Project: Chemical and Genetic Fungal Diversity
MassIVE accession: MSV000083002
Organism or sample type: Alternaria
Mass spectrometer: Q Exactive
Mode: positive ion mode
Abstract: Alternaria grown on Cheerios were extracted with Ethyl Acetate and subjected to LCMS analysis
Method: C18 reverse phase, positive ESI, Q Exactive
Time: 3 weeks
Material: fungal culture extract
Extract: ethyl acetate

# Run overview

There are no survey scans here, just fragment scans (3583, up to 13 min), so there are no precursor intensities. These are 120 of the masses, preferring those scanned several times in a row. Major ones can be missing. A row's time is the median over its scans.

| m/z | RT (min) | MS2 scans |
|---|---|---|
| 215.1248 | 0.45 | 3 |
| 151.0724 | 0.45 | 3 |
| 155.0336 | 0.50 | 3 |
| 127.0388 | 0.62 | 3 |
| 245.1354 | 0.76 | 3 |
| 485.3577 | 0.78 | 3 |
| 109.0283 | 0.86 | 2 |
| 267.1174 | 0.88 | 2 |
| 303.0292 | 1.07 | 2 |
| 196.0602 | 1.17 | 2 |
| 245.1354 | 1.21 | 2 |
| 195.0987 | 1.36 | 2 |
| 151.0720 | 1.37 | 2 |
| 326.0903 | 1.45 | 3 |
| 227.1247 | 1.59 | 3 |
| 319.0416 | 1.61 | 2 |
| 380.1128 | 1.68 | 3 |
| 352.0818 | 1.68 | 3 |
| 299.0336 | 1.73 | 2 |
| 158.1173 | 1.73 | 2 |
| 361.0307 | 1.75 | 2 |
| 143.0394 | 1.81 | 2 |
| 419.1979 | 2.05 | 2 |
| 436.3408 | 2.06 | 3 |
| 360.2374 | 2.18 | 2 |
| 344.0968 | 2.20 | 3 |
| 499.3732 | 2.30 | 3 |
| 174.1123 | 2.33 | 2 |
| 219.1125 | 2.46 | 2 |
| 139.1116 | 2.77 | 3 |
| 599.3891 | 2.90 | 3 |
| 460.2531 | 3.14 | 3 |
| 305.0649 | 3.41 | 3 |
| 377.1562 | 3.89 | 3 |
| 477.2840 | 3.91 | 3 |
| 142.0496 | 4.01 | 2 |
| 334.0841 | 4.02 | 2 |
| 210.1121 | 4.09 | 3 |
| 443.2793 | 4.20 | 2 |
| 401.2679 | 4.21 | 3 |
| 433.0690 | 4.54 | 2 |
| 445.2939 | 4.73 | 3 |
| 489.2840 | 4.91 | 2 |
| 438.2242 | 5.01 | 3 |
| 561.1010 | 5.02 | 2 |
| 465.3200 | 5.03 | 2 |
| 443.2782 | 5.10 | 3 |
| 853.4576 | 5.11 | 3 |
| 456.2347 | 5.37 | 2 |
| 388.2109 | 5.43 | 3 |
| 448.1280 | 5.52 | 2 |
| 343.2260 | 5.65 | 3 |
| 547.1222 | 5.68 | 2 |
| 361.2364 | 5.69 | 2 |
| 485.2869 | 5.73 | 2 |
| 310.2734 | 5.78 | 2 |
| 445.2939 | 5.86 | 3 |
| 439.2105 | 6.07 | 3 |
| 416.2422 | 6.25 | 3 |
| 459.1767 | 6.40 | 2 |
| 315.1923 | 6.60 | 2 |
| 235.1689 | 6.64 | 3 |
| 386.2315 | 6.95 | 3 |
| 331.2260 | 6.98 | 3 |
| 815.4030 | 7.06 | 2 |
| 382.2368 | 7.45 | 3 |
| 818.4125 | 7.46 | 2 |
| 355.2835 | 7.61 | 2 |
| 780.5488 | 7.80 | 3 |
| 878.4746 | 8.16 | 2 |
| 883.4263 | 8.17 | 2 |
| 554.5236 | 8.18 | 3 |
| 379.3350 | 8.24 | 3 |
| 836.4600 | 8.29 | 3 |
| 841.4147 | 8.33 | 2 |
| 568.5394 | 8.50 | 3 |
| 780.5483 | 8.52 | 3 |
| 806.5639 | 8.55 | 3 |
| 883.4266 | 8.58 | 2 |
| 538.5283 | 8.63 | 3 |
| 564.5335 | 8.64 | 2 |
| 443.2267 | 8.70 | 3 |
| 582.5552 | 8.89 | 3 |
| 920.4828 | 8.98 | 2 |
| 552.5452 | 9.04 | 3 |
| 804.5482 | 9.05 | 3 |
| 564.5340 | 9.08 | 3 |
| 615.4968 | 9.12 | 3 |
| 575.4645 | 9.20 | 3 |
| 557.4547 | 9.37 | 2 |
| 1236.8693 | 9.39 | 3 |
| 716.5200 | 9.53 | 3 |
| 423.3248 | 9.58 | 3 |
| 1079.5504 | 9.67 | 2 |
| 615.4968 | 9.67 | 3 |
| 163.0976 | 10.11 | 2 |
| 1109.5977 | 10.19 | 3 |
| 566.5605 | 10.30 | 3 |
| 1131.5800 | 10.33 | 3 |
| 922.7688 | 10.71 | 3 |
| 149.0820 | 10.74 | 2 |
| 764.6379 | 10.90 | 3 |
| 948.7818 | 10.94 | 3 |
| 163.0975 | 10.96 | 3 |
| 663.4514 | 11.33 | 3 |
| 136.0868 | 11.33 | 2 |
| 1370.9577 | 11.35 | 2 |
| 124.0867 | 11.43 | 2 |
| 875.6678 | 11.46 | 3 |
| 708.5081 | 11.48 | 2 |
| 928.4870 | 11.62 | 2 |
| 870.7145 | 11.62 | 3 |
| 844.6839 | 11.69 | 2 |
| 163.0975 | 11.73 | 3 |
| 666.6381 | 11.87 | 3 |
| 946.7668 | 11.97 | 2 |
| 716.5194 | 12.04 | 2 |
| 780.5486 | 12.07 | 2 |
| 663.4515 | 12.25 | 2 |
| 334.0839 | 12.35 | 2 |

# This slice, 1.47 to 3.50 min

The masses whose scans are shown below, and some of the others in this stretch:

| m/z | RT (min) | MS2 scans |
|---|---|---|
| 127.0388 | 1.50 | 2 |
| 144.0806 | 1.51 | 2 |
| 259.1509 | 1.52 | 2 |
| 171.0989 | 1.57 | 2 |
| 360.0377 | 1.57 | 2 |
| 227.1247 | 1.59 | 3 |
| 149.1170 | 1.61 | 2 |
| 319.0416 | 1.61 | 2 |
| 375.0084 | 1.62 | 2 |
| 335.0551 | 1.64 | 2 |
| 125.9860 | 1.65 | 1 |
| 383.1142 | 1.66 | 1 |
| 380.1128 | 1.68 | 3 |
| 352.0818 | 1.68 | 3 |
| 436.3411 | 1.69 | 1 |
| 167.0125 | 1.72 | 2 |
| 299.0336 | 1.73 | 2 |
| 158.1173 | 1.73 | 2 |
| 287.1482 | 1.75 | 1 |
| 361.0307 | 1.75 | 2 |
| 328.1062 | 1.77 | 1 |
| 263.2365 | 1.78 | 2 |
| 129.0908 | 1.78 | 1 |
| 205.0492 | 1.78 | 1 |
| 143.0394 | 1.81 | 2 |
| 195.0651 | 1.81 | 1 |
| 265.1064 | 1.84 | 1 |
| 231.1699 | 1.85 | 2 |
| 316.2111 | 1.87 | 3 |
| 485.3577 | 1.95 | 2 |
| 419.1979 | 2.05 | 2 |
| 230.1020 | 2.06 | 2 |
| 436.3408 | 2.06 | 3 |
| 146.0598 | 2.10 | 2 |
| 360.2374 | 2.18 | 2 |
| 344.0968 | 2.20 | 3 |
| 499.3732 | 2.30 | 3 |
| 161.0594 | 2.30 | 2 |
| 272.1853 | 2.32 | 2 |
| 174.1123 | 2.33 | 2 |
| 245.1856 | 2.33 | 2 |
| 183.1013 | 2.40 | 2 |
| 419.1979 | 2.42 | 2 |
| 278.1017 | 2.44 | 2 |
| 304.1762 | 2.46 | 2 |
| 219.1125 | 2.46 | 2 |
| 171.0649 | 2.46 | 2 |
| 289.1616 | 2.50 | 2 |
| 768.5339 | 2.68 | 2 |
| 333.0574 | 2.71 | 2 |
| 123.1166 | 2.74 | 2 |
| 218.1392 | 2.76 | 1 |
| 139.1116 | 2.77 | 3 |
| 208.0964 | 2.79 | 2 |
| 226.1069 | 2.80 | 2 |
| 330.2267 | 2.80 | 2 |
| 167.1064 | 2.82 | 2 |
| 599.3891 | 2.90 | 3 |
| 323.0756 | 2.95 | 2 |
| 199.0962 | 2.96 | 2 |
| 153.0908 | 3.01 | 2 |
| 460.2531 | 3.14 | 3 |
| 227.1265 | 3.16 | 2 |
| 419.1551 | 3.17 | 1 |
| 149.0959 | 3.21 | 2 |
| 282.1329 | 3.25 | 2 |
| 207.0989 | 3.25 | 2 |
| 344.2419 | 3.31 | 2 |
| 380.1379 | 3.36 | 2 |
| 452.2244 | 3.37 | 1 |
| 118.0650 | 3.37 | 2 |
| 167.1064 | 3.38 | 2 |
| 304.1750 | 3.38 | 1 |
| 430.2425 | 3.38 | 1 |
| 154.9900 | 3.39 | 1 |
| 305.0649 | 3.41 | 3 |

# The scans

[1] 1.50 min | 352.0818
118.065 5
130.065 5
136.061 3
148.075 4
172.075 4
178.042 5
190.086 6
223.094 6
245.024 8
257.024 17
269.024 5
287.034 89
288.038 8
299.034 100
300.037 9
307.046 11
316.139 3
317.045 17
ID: [M+NH4]+ of C13H16Cl2N2O4; best candidate, uncertain: CC(=O)Nc1ccc(C(O)C(CO)NC(=O)C(Cl)Cl)cc1. Estimated probability 0.67. Likely class: Benzene and substituted derivatives.
Candidates for C13H16Cl2N2O4 [M+NH4]+, with the chance of each:
- CC(=O)Nc1ccc(C(O)C(CO)NC(=O)C(Cl)Cl)cc1 0.67
- CC(=O)Nc1cccc(C(O)C(CO)NC(=O)C(Cl)Cl)c1 (in silico) 0.03
- not listed 0.30
Annotated peaks:
- 118.065 C8H8N+
- 130.065 C9H8N+
- 178.042 C10H9ClN+
- 190.086 C11H12NO2+
- 245.024 C10H11Cl2N2O+ loss of C3H9NO3
- 257.024 C11H11Cl2N2O+
- 269.024 C12H11Cl2N2O+
- 287.034 C12H13Cl2N2O2+
- 299.034 C13H13Cl2N2O2+ loss of 2 H2O + NH3
- 317.045 C13H15Cl2N2O3+ loss of H2O + NH3

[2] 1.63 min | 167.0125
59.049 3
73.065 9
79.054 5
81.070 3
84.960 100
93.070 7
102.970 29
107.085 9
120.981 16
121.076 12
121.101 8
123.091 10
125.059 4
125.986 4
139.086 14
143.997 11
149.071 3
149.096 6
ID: Reads as inorganic or metal-containing ion. This scan alone may not settle the call. Estimated probability 0.78.

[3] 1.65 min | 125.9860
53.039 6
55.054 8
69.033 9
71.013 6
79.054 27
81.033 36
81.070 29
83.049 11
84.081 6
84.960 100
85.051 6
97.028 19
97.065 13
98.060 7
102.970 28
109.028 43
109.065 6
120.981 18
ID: No confident formula. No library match.

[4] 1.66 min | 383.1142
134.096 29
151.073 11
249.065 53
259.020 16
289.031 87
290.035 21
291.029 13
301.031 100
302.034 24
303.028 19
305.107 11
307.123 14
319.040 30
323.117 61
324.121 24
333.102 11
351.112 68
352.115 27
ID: Small ions: 134.096 C9H12N+. No confident formula. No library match.

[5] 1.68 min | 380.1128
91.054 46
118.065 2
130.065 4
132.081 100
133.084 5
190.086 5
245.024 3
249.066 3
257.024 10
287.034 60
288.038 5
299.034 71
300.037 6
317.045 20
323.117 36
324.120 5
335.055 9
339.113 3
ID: Small ions: 132.081 C9H10N+, 91.054 C7H7+. Often a marker: 91.054 (benzyl or tropylium); isomers are possible. Ranked ion formulas (unconfirmed): C19H20ClN3NaO2+ 0.19. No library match.

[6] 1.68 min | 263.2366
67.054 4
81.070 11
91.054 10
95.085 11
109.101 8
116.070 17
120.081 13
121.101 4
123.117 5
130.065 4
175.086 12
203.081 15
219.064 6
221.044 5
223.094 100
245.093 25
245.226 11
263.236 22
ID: Neutral losses: H2O to 245.226. Small ions: 123.117 C9H15+, 109.101 C8H13+, 95.085 C7H11+, 91.054 C7H7+, 81.070 C6H9+. No confident formula. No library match.

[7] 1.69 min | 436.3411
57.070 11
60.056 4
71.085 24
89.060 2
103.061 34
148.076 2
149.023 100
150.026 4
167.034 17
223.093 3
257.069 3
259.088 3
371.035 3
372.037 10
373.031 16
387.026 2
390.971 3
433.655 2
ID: Composition C26H46NO4+; not identified further. This scan alone may not settle the call. Estimated probability 0.93.
Annotated peaks:
- 57.070 C4H9+
- 71.085 C5H11+
- 149.023 C8H5O3+
- 167.034 C8H7O4+

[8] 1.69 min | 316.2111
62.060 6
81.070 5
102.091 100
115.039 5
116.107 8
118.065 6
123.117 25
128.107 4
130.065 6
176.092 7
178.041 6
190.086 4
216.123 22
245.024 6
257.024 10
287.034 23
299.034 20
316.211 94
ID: Tentatively COC(=O)CCC(=O)OCCN1C(C)(C)CC(O)CC1(C)C or a related isomer (C16H29NO5, [M+H]+). Estimated probability 0.51.
Candidates for C16H29NO5 [M+H]+, with the chance of each:
- COC(=O)CCC(=O)OCCN1C(C)(C)CC(O)CC1(C)C 0.12
- C=C(CC(=O)OC)OOCCN1C(C)(C)CC(O)CC1(C)C 0.03
- not listed 0.85
Annotated peaks:
- 62.060 C2H8NO+
- 81.070 C6H9+
- 102.091 C5H12NO+
- 115.039 C5H7O3+
- 116.107 C6H14NO+
- 118.065 C8H8N+
- 123.117 C9H15+ loss of C7H15NO5
- 130.065 C9H8N+
- 176.092 C7H14NO4+ loss of C9H16O
- 216.123 C10H18NO4+ loss of C6H12O
- 316.211 C16H30NO5+ (precursor)

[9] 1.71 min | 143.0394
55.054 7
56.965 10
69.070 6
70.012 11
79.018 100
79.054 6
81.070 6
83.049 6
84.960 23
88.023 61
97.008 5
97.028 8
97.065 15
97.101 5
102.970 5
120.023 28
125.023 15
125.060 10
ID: Small ions: 97.065 C6H9O+, 83.049 C5H7O+, 81.070 C6H9+, 79.054 C6H7+, 69.070 C5H9+. No confident formula. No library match.

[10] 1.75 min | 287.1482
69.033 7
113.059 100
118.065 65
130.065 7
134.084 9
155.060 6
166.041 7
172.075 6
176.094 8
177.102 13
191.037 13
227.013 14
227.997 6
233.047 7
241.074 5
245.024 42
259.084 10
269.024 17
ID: [M+H]+ of C14H22O6; best candidate, uncertain: C=C(C)C(=O)OCCOCCOCCOC(=O)C(=C)C.

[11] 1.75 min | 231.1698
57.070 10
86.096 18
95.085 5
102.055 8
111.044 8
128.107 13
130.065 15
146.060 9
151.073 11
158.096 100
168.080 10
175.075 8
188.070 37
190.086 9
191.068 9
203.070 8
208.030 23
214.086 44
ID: Ion formula probably C11H23N2O3+. This scan alone may not settle the call. Much of the strong signal is not assigned to this ion.

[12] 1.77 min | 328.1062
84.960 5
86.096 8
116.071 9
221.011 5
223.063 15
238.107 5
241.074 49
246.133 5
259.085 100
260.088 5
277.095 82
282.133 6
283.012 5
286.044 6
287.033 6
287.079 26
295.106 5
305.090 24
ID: Small ions: 116.071 C5H10NO2+, 86.096 C5H12N+. No confident formula. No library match.

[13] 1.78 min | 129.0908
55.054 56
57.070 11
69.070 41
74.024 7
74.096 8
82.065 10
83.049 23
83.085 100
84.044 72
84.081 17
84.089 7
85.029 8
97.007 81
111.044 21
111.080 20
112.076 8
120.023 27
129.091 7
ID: Neutral losses: H2O to 111.080, CH2O2 to 83.085, C2H6O to 83.049, C2H4O2 to 69.070. Small ions: 111.080 C7H11O+, 85.029 C4H5O2+, 84.081 C5H10N+, 84.044 C4H6NO+, 83.085 C6H11+, 83.049 C5H7O+, 82.065 C5H8N+, 69.070 C5H9+, 57.070 C4H9+, 55.054 C4H7+. Often a marker: 84.081 (lysine or pipecolate immonium), 84.044 (glutamate or glutamine fragment); isomers are possible. No confident formula. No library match.

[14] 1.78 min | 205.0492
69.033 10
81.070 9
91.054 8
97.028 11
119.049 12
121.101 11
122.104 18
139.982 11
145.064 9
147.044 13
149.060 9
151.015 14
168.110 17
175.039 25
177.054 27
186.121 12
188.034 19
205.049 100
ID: Ion formula probably C11H9O4+.

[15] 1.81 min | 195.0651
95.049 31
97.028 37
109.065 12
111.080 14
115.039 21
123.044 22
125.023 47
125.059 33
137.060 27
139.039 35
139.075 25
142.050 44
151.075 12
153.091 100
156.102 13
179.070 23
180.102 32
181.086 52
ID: Likely formula C10H10O4 ([M+H]+, ion C10H11O4+). Estimated probability 0.79.
Annotated peaks:
- 95.049 C6H7O+ loss of C4H4O3
- 97.028 C5H5O2+ loss of C5H6O2
- 109.065 C7H9O+ loss of C3H2O3
- 111.080 C7H11O+ loss of C3O3
- 115.039 C5H7O3+ loss of C5H4O
- 123.044 C7H7O2+ loss of C3H4O2
- 125.023 C6H5O3+ loss of C4H6O
- 125.059 C7H9O2+ loss of C3H2O2
- 137.060 C8H9O2+ loss of C2H2O2
- 139.039 C7H7O3+ loss of C3H4O
- 139.075 C8H11O2+ loss of C2O2
- 151.075 C9H11O2+ loss of CO2

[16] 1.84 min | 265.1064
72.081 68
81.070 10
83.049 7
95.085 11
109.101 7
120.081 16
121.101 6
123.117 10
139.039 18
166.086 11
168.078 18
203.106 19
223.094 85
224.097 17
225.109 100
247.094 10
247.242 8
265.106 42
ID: Small ions: 139.039 C7H7O3+, 123.117 C9H15+, 120.081 C8H10N+, 109.101 C8H13+, 95.085 C7H11+, 83.049 C5H7O+, 81.070 C6H9+, 72.081 C4H10N+. Often a marker: 120.081 (phenylalanine immonium); isomers are possible. No confident formula. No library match.

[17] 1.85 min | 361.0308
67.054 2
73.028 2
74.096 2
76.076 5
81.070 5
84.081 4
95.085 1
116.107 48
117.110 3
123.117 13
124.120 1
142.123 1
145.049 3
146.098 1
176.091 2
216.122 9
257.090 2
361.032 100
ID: Small ions: 145.049 C6H9O4+, 123.117 C9H15+, 116.107 C6H14NO+, 84.081 C5H10N+, 81.070 C6H9+, 76.076 C3H10NO+. No confident formula. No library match.

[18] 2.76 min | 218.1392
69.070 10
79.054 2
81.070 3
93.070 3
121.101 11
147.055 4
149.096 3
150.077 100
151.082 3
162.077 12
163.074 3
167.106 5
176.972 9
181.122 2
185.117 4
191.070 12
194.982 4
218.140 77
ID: Likely formula C11H15N5 ([M+H]+, ion C11H16N5+). Estimated probability 0.93.
Candidates for C11H15N5 [M+H]+, with the chance of each:
- 9-methyl-N-(3-methylbut-2-enyl)purin-6-amine, CC(C)=CCNc1ncnc2c1ncn2C 0.18
- N-methyl-N-(3-methylbut-2-enyl)-7H-purin-6-amine, CC(C)=CCN(C)c1ncnc2nc[nH]c12 0.10
- CC(C)=CCNc1ncnc2c1cnn2C 0.07
- 7-methyl-N-(3-methylbut-2-enyl)purin-6-amine, CC(C)=CCNc1ncnc2ncn(C)c12 0.06
- not listed 0.59
Annotated peaks:
- 69.070 C5H9+ loss of C6H7N5
- 150.077 C6H8N5+ loss of C5H8
- 162.077 C7H8N5+ loss of C4H8
- 218.140 C11H16N5+ (precursor)

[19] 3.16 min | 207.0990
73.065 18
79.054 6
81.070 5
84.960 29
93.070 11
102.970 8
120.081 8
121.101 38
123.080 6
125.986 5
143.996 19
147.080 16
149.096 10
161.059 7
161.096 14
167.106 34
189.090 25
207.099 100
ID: Small ions: 123.080 C8H11O+, 93.070 C7H9+, 81.070 C6H9+, 79.054 C6H7+, 73.065 C4H9O+. No confident formula. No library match.

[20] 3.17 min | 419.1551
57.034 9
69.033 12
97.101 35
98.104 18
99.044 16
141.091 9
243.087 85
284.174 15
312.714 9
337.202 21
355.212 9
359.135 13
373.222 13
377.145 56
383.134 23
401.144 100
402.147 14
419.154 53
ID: Likely formula C19H22N4O7 ([M+H]+, ion C19H23N4O7+). Estimated probability 0.97. Likely class: Pteridines and derivatives.
Annotated peaks:
- 57.034 C3H5O+
- 69.033 C4H5O+
- 97.101 C7H13+
- 99.044 C5H7O2+
- 141.091 C8H13O2+
- 243.087 C12H11N4O2+ loss of C7H12O5
- 284.174 C17H22N3O+ loss of C2HNO6
- 359.135 C17H19N4O5+ loss of C2H4O2
- 377.145 C17H21N4O6+ loss of C2H2O
- 383.134 C19H19N4O5+ loss of 2 H2O
- 401.144 C19H21N4O6+ loss of H2O
- 419.154 C19H23N4O7+ (precursor)

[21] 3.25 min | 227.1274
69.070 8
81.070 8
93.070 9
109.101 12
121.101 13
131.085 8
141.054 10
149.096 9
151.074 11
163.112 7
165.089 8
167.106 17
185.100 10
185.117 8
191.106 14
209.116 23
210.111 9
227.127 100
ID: Neutral losses: H2O to 209.116, 2 H2O to 191.106, C2H2O to 185.117, C2H4O2 to 167.106. Small ions: 163.112 C11H15O+, 149.096 C10H13O+, 141.054 C7H9O3+, 109.101 C8H13+, 93.070 C7H9+, 81.070 C6H9+, 69.070 C5H9+. No confident formula. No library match.

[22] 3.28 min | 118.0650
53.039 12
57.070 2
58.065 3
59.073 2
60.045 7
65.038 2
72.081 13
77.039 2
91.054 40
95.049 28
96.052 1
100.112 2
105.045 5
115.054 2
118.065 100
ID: Composition C8H8N+; not identified further.

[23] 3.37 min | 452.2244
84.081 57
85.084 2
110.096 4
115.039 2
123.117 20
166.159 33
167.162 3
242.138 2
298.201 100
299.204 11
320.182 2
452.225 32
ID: [M+Na]+ of C21H35NO8; best candidate, uncertain: COC(=O)CCC(=O)OCCN1C(C)(C)CC(OC(=O)CCC(=O)OC)CC1(C)C. Estimated probability 0.52.
Candidates for C21H35NO8 [M+Na]+, with the chance of each:
- COC(=O)CCC(=O)OCCN1C(C)(C)CC(OC(=O)CCC(=O)OC)CC1(C)C 0.52
- not listed 0.48
Annotated peaks:
- 84.081 C5H10N+
- 110.096 C7H12N+
- 123.117 C9H15+
- 166.159 C11H20N+
- 298.201 C16H28NO4+ loss of C5H7NaO4
- 452.225 C21H35NNaO8+ (precursor)

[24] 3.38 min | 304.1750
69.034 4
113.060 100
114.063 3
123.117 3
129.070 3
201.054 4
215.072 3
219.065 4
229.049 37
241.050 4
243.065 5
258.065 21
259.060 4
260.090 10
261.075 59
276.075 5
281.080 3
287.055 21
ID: Likely formula C14H22O6 ([M+NH4]+, ion C14H26NO6+). Much of the strong signal is not assigned to this ion.

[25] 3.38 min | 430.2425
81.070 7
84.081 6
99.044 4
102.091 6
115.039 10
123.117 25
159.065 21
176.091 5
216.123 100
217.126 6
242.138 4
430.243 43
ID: Appears at about the same time as scan 23, and the two masses fit one molecule, C21H35NO8, as [M+Na]+ there and [M+H]+ here. [M+H]+ of C21H35NO8, probably COC(=O)CCC(=O)OCCN1C(C)(C)CC(OC(=O)CCC(=O)OC)CC1(C)C. Estimated probability 0.78. Likely class: Carboxylic acids and derivatives.
Candidates for C21H35NO8 [M+H]+, with the chance of each:
- COC(=O)CCC(=O)OCCN1C(C)(C)CC(OC(=O)CCC(=O)OC)CC1(C)C 0.78
- not listed 0.22
Annotated peaks:
- 81.070 C6H9+
- 84.081 C5H10N+ tetrahydropyridinium (piperidine type)
- 102.091 C5H12NO+
- 115.039 C5H7O3+ (piece *C(=O)CCC(=O)OC)
- 123.117 C9H15+
- 159.065 C7H11O4+ (piece *CCOC(=O)CCC(=O)OC)
- 176.091 C7H14NO4+
- 216.123 C10H18NO4+
- 430.243 C21H36NO8+ (precursor)

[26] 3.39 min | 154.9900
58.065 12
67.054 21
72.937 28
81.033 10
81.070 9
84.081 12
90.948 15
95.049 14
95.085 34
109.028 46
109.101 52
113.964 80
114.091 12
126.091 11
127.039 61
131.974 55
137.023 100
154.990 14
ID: Likely iron adduct ion: FeC4H7N2O+. Estimated probability 0.93.

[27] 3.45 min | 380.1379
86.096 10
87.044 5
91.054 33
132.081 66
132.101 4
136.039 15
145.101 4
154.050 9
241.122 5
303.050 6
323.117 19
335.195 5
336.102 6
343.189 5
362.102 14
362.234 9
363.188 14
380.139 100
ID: [M+H]+ of C24H17N3O2, probably Benzomalvin B, CN1C(=O)c2ccccc2-n2c(nc3ccccc3c2=O)C1=Cc1ccccc1. Estimated probability 0.83.
Candidates for C24H17N3O2 [M+H]+, with the chance of each:
- Benzomalvin B, CN1C(=O)c2ccccc2-n2c(nc3ccccc3c2=O)C1=Cc1ccccc1 0.83
- not listed 0.17
Annotated peaks:
- 87.044 C4H7O2+
- 91.054 C7H7+ benzyl/tropylium
- 132.081 C9H10N+
- 136.039 C7H6NO2+
- 323.117 C22H15N2O+ loss of C2H3NO
- 336.102 C23H14NO2+ loss of CH4N2
- 380.139 C24H18N3O2+ (precursor)

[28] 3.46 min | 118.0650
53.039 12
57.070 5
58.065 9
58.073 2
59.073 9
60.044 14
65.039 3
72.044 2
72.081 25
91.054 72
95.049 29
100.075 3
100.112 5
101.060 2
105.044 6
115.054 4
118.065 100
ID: Composition C8H8N+; not identified further.

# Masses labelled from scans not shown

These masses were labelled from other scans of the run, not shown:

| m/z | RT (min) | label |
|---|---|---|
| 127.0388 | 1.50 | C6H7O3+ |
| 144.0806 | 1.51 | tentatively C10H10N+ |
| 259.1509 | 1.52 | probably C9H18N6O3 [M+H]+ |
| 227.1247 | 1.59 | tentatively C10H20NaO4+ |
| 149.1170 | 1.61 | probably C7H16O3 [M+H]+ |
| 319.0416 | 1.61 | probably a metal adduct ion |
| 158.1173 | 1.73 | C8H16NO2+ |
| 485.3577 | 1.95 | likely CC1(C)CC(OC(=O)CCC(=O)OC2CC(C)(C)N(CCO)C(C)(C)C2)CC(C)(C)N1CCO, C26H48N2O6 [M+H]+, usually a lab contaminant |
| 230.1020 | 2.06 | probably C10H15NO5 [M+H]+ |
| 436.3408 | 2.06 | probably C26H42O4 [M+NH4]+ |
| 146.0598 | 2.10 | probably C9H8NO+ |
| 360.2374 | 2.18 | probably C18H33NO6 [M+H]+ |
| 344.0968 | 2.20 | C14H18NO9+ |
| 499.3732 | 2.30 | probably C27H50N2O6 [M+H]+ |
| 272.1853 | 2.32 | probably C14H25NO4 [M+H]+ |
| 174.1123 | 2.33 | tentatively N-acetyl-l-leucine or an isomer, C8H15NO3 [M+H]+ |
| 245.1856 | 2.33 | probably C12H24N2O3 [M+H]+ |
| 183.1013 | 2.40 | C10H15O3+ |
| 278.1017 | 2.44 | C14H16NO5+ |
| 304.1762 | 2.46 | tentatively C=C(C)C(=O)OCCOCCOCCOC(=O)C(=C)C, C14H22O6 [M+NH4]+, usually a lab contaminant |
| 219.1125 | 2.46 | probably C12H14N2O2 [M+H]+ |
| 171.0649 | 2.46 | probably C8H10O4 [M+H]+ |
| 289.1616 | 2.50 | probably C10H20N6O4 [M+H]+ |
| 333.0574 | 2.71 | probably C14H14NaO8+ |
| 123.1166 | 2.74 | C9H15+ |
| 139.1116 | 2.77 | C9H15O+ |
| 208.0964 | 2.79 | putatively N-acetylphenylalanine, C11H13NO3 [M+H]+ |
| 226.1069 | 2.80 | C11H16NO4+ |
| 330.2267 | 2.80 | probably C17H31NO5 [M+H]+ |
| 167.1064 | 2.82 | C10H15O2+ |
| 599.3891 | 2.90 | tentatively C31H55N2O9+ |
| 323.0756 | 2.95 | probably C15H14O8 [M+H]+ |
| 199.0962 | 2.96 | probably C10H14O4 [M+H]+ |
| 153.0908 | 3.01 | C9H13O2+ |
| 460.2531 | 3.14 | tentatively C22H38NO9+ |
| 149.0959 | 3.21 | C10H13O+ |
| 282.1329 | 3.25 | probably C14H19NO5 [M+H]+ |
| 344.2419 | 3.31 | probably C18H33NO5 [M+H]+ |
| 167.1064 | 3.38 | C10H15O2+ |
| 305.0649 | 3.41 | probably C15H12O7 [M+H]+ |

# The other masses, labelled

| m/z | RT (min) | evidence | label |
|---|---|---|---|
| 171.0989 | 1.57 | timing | probably [M+Na]+ of the molecule that gives 149.1170 (C7H16O3) |
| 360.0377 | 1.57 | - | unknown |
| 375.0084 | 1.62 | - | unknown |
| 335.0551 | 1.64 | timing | probably [M+H]+ of the molecule that gives 352.0818 (tentatively CC(=O)Nc1ccc(C(O)C(CO)NC(=O)C(Cl)Cl)cc1) |
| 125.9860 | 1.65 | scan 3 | unknown |
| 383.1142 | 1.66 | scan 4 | unknown |
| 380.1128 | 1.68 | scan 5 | unknown |
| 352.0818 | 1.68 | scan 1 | tentatively CC(=O)Nc1ccc(C(O)C(CO)NC(=O)C(Cl)Cl)cc1, C13H16Cl2N2O4 [M+NH4]+ |
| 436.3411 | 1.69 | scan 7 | probably C26H46NO4+ |
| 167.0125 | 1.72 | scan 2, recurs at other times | probably an inorganic or metal-containing ion (perhaps background, or a peak's tail) |
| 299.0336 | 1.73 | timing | probably [M+H-2H2O]+ of the molecule that gives 352.0818 (tentatively CC(=O)Nc1ccc(C(O)C(CO)NC(=O)C(Cl)Cl)cc1) |
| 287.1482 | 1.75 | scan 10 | tentatively C=C(C)C(=O)OCCOCCOCCOC(=O)C(=C)C, C14H22O6 [M+H]+, usually a lab contaminant |
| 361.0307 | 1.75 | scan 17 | unknown |
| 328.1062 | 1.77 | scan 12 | unknown |
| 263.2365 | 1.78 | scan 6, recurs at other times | unknown (perhaps background, or a peak's tail) |
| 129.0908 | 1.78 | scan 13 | unknown |
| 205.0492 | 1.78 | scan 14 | tentatively C11H9O4+ |
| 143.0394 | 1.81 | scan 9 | unknown |
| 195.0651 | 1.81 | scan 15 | probably C10H10O4 [M+H]+ |
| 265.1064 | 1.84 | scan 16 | unknown |
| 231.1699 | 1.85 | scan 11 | tentatively C11H23N2O3+ (the spectrum may be mixed) |
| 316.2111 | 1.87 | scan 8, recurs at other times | tentatively COC(=O)CCC(=O)OCCN1C(C)(C)CC(O)CC1(C)C or an isomer, C16H29NO5 [M+H]+, usually a lab contaminant (perhaps background, or a peak's tail) |
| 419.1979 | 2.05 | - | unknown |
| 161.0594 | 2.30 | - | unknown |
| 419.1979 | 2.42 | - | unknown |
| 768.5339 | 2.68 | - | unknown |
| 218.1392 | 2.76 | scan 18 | probably C11H15N5 [M+H]+ |
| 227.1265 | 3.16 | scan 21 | unknown |
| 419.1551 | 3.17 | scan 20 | probably C19H22N4O7 [M+H]+ |
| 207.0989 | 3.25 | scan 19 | unknown |
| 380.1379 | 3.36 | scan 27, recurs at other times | likely Benzomalvin B, C24H17N3O2 [M+H]+ (perhaps background, or a peak's tail) |
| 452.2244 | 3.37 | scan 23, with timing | probably [M+Na]+ of the molecule that gives 430.2425 (C21H35NO8), usually a lab contaminant |
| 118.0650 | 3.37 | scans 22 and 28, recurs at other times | probably C8H8N+ (perhaps background, or a peak's tail) |
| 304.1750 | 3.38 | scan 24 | probably C14H22O6 [M+NH4]+ (the spectrum may be mixed) |
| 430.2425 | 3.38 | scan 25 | likely COC(=O)CCC(=O)OCCN1C(C)(C)CC(OC(=O)CCC(=O)OC)CC1(C)C, C21H35NO8 [M+H]+, usually a lab contaminant |
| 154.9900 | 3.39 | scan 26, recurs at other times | probably an iron adduct ion (perhaps background, or a peak's tail) |

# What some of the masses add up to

- At 1.61 min, 2 masses probably come from one molecule, C7H16O3: 149.1170 [M+H]+ and 171.0989 [M+Na]+.
- At 1.68 min, 3 masses probably come from one molecule, tentatively CC(=O)Nc1ccc(C(O)C(CO)NC(=O)C(Cl)Cl)cc1 (C13H16Cl2N2O4): 352.0818 [M+NH4]+, 335.0551 [M+H]+ and 299.0336 [M+H-2H2O]+.
- At 3.38 min, 2 masses probably come from one molecule, likely COC(=O)CCC(=O)OCCN1C(C)(C)CC(OC(=O)CCC(=O)OC)CC1(C)C (C21H35NO8), usually a lab contaminant: 430.2425 [M+H]+ and 452.2244 [M+Na]+.